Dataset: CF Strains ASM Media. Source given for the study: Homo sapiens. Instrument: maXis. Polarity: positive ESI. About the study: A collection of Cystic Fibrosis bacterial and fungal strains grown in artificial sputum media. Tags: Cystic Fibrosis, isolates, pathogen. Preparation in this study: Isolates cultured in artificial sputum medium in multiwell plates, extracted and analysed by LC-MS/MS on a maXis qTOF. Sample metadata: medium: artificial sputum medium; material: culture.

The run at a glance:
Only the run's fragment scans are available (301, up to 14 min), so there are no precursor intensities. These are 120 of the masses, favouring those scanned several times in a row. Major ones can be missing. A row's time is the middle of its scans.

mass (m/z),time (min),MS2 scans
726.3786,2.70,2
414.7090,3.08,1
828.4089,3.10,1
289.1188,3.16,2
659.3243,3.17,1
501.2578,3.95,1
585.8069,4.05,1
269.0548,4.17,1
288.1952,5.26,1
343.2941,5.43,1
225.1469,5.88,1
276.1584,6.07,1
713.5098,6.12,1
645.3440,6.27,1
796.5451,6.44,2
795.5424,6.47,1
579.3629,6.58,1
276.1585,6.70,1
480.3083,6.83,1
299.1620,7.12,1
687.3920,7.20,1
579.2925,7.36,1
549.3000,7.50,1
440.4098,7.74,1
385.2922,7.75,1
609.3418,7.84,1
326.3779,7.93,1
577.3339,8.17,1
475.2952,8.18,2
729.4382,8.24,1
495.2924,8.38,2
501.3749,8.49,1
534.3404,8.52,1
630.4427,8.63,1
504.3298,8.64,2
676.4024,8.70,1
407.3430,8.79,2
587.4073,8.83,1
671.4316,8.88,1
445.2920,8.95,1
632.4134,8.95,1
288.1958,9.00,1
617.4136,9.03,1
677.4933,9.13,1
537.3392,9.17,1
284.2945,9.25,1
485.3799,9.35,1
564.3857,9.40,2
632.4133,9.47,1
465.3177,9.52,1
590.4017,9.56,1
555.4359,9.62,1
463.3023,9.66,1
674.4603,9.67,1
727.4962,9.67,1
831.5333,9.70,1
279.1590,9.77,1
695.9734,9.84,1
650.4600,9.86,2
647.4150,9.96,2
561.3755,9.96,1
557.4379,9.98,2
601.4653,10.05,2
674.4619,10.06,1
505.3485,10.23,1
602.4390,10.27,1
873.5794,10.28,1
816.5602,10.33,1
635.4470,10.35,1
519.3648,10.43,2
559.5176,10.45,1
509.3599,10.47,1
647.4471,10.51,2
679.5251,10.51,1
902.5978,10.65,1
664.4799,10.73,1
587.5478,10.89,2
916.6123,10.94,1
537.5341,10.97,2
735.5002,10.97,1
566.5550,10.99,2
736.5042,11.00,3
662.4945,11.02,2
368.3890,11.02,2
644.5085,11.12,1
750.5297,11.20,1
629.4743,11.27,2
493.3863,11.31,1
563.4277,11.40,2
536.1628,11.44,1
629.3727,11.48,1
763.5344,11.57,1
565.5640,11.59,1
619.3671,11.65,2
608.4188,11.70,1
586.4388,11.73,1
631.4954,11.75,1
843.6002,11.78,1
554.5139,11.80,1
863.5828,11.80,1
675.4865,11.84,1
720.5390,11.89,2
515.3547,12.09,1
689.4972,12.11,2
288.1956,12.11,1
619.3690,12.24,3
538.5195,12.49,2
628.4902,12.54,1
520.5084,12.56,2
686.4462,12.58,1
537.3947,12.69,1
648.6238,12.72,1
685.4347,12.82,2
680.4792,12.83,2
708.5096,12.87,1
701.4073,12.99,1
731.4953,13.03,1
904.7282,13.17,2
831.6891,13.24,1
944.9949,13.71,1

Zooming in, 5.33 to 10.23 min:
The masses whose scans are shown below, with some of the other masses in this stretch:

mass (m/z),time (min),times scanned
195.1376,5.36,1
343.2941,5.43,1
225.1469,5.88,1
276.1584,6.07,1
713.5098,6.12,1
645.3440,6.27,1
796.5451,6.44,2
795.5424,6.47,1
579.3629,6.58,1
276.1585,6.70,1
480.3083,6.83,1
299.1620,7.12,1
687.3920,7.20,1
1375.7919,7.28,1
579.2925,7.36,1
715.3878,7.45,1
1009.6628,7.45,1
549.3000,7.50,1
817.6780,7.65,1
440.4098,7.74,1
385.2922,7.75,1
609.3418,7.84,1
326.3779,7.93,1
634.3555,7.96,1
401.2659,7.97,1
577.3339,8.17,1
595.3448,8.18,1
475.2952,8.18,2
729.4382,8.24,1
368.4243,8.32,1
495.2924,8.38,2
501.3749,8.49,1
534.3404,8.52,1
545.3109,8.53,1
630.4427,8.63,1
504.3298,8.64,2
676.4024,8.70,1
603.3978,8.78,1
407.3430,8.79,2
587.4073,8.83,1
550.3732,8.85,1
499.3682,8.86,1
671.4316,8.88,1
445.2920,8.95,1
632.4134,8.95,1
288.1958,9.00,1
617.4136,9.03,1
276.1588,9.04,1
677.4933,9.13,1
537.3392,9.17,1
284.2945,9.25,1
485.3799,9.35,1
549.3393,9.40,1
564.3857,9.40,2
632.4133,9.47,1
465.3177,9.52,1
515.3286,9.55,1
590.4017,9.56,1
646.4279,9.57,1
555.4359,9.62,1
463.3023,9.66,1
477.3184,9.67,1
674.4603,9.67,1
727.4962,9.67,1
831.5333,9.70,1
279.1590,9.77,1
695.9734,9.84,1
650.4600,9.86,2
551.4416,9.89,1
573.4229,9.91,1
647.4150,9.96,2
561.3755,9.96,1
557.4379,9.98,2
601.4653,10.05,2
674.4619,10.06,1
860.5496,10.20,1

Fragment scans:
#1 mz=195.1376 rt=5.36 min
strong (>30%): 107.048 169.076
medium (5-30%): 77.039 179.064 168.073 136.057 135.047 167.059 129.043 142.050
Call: C12H19O2+; most likely C12H18O2 as [M+H]+. No structure assigned. Some main peaks are unassigned, so the spectrum may be mixed.

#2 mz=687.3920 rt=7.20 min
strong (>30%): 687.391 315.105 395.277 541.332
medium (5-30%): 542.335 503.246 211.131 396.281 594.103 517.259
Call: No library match. Formula: undetermined. Mass differences fit C6H10O4 to 541.332.

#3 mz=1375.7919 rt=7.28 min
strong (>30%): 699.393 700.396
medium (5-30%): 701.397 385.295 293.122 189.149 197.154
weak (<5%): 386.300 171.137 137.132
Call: The ion is C68H120NaO26+. This ion alone may not settle the call. Some main peaks are unassigned, so the spectrum may be mixed.

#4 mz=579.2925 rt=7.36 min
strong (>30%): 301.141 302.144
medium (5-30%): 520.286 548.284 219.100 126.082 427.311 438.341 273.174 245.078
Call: Tentative composition C32H44NaO8+. Confidence 0.60.
Peak assignments: 301.141 = C16H22NaO4+; 245.078 = C12H14NaO4+

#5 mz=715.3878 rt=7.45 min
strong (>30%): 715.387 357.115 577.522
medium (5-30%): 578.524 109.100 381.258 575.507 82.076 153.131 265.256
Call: Tentative composition C34H60NaO14+.

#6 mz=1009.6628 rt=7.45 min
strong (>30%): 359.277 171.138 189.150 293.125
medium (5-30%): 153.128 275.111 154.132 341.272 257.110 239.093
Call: Tentative composition C52H97O18+. A better scan would help confirm this. Confidence 0.69.
Peak assignments: 359.277 = C20H39O5+; 341.272 = C20H37O4+; 293.125 = C12H21O8+; 275.111 = C12H19O7+; 239.093 = C12H15O5+; 189.150 = C10H21O3+; 171.138 = C10H19O2+; 153.128 = C10H17O+

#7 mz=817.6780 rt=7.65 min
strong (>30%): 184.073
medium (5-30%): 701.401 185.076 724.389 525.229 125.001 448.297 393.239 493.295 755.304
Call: A weak lead: PC O-38:2, C46H90NO7P, [M+NH4]+. Confidence 0.65.
Peak assignments: 184.073 = C5H15NO4P+

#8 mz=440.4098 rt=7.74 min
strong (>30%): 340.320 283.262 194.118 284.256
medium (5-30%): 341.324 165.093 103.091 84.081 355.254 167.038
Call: Tentative composition C27H54NO3+. A better scan would help confirm this. Some main peaks are unassigned, so the spectrum may be mixed.

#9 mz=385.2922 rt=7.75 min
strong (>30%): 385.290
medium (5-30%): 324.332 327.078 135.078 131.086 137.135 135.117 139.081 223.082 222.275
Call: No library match. Formula: undetermined. Fragments with one fitting formula: 135.117 C10H15+, 131.086 C10H11+.

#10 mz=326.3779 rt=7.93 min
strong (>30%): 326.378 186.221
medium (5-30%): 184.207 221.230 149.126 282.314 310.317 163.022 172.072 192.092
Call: Tentatively Didecyl-dimethylammonium, CCCCCCCCCC[N+](C)(C)CCCCCCCCCC or a related isomer (C22H48N, [M]+).

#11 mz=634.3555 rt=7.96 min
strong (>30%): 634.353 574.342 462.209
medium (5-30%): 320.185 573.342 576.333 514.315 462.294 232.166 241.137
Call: Tentative composition C30H48N7O8+. The call may need more than this one scan. Confidence 0.64.
Peak assignments: 634.353 = C30H48N7O8+ (precursor); 573.342 = C29H45N6O6+ (loss of CH3NO2); 232.166 = C10H22N3O3+

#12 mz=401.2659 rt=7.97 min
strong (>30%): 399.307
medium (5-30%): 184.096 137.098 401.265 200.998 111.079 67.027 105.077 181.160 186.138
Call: Tentative composition C23H38NaO4+. This ion alone may not settle the call. Some main peaks are unassigned, so the spectrum may be mixed.

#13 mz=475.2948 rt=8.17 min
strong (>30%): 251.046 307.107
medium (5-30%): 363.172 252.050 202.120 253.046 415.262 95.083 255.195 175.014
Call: C28H44O4P+; most likely C28H43O4P as [M+H]+. No structure assigned. A better scan would help confirm this. Confidence 0.71.
Peak assignments: 363.172 = C20H28O4P+; 307.107 = C16H20O4P+; 251.046 = C12H12O4P+
Structure candidates for C28H43O4P [M+H]+, most likely first: CC(C)(C)CC(C)(C)c1ccc(OP(=O)(O)Oc2ccc(C(C)(C)CC(C)(C)C)cc2)cc1: 0.15; bis(4-tert-butylphenyl) 2-ethylhexyl phosphate, CCCCC(CC)COP(=O)(Oc1ccc(C(C)(C)C)cc1)Oc1ccc(C(C)(C)C)cc1: 0.10; other: 0.75

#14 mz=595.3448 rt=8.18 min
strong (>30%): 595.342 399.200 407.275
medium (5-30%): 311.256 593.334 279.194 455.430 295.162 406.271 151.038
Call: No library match. Formula: undetermined.

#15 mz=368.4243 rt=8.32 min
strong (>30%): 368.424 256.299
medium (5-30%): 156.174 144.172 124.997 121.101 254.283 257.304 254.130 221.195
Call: C25H54N+; most likely C25H54N as [M]+. No structure assigned.

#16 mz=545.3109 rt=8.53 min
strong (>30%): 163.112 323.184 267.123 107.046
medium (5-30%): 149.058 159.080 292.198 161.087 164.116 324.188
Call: Tentative composition C31H45O8+. Confidence 0.89.
Peak assignments: 323.184 = C18H27O5+; 267.123 = C14H19O5+; 163.112 = C11H15O+; 159.080 = C11H11O+
Structure candidates for C31H44O8 [M+H]+, most likely first: CC(C)(C)c1cc(CCC(=O)OCC(CO)(CO)COC(=O)CCc2ccc(O)c(C(C)(C)C)c2)ccc1O: 0.29; other: 0.71

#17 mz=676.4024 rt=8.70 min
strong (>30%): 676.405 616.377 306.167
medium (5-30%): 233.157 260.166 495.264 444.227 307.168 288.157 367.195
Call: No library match. Formula: undetermined. Mass differences fit C2H4O2 to 616.377.

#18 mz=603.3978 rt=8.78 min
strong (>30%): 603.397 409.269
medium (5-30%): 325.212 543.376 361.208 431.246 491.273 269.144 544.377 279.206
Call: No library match. Formula: undetermined. Mass differences fit C2H4O2 to 543.376.

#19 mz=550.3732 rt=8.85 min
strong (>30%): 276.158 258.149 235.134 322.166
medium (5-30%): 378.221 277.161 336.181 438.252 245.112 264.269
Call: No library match. Formula: undetermined.

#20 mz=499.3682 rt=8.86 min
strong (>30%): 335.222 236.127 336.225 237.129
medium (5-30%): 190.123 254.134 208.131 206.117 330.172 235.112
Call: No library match. Formula: undetermined.

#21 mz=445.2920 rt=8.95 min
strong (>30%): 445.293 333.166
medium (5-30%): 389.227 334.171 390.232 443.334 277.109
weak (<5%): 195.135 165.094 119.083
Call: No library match. Formula candidates: C22H41N2O7+ 0.10. Mass differences fit C4H8 to 389.227.

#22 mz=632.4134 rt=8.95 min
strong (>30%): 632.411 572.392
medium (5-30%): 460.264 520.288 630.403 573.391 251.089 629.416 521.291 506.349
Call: Tentative composition C34H59NNaO8+. Confidence 0.58.
Peak assignments: 632.411 = C34H59NNaO8+ (precursor); 572.392 = C32H55NNaO6+ (loss of C2H4O2); 520.288 = C26H43NNaO8+; 460.264 = C24H39NNaO6+; 251.089 = C11H16NaO5+

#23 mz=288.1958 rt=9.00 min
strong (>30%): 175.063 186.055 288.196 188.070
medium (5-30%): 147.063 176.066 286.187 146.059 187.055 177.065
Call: The ion is C18H26NO2+. Some main peaks are unassigned, so the spectrum may be mixed.

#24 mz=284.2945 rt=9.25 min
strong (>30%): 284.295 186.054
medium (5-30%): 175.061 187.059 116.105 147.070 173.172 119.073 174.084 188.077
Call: Tentative composition C18H38NO+. A better scan would help confirm this. Some main peaks are unassigned, so the spectrum may be mixed.

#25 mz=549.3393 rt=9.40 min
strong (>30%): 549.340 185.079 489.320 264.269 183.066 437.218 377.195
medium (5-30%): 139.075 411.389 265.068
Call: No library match. Formula: undetermined. Mass differences fit C2H4O2 to 489.320.

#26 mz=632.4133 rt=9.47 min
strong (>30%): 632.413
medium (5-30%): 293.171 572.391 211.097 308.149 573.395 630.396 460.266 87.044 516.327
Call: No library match. Formula: undetermined. Mass differences fit C2H4O2 to 572.391. Fragments with one fitting formula: 87.044 C4H7O2+.

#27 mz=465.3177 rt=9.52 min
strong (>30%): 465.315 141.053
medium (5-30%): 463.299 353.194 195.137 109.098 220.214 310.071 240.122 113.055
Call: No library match. Formula: undetermined.

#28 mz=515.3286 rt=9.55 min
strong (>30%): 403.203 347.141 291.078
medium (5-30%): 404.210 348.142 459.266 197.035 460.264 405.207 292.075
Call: C31H48O4P+; most likely C31H47O4P as [M+H]+. No structure assigned. Confidence 0.85.
Peak assignments: 459.266 = C27H40O4P+ (loss of C4H8); 403.203 = C23H32O4P+; 347.141 = C19H24O4P+; 291.078 = C15H16O4P+; 197.035 = C9H10O3P+
Structure candidates for C31H47O4P [M+H]+, most likely first: CC(=O)CP(=O)(Oc1ccc(C(C)(C)C)cc1C(C)(C)C)Oc1ccc(C(C)(C)C)cc1C(C)(C)C (in silico): 0.06; CC(C)(C)c1cc2c(c(C(C)(C)C)c1)OP(=O)(O)Oc1c(cc(C(C)(C)C)cc1C(C)(C)C)CCC2: 0.06; other: 0.88

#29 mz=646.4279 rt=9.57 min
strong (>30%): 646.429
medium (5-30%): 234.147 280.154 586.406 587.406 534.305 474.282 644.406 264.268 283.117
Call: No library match. Formula: undetermined. Mass differences fit C2H4O2 to 586.406.

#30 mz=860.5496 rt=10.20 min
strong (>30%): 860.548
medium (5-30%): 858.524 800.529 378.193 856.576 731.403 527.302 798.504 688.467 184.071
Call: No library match. Formula: undetermined. Mass differences fit C2H4O2 to 800.529.

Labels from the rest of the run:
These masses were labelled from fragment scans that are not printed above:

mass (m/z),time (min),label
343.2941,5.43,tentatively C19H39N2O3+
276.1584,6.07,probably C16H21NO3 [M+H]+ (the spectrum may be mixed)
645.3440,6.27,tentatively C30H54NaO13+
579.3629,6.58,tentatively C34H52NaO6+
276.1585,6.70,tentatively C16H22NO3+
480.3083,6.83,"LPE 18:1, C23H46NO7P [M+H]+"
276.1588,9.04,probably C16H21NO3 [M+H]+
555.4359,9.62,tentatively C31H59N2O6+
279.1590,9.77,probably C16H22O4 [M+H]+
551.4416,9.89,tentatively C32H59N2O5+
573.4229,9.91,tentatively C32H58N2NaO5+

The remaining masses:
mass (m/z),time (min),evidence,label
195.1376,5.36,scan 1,probably C12H18O2 [M+H]+ (the spectrum may be mixed)
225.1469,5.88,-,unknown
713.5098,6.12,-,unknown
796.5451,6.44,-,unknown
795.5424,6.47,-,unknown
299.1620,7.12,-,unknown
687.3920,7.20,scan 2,unknown
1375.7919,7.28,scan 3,probably C68H120NaO26+ (the spectrum may be mixed)
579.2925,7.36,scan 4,tentatively C32H44NaO8+
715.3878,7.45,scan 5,tentatively C34H60NaO14+
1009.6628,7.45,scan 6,tentatively C52H97O18+
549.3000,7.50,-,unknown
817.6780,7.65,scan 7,"tentatively PC O-38:2, C46H90NO7P [M+NH4]+"
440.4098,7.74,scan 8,tentatively C27H54NO3+ (the spectrum may be mixed)
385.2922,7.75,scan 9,unknown
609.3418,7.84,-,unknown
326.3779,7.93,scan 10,"tentatively Didecyl-dimethylammonium or an isomer, C22H48N [M]+, usually a lab contaminant"
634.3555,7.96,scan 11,tentatively C30H48N7O8+
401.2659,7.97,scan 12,tentatively C23H38NaO4+ (the spectrum may be mixed)
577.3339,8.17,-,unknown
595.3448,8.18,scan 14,unknown
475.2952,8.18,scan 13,probably C28H43O4P [M+H]+
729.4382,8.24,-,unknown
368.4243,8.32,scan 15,probably C25H54N [M]+
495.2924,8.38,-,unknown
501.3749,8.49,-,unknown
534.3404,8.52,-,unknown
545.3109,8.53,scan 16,tentatively C31H45O8+
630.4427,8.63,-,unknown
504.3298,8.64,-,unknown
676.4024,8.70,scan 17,unknown
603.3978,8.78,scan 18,unknown
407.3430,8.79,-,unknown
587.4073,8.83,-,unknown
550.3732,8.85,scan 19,unknown
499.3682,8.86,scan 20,unknown
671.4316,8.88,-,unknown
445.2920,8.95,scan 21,unknown
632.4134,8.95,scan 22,tentatively C34H59NNaO8+
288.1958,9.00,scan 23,probably C18H26NO2+ (the spectrum may be mixed)
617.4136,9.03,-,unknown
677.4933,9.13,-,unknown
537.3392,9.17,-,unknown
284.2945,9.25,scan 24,tentatively C18H38NO+ (the spectrum may be mixed)
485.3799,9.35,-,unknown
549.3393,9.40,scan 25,unknown
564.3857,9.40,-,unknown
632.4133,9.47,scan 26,unknown
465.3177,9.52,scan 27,unknown
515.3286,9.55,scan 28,probably C31H47O4P [M+H]+
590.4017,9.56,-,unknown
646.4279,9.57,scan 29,unknown
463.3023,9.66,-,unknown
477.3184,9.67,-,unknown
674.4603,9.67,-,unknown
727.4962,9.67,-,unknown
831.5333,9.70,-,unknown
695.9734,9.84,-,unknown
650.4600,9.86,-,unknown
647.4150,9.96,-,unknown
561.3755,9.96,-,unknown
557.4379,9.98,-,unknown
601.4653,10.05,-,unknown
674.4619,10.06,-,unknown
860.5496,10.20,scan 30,unknown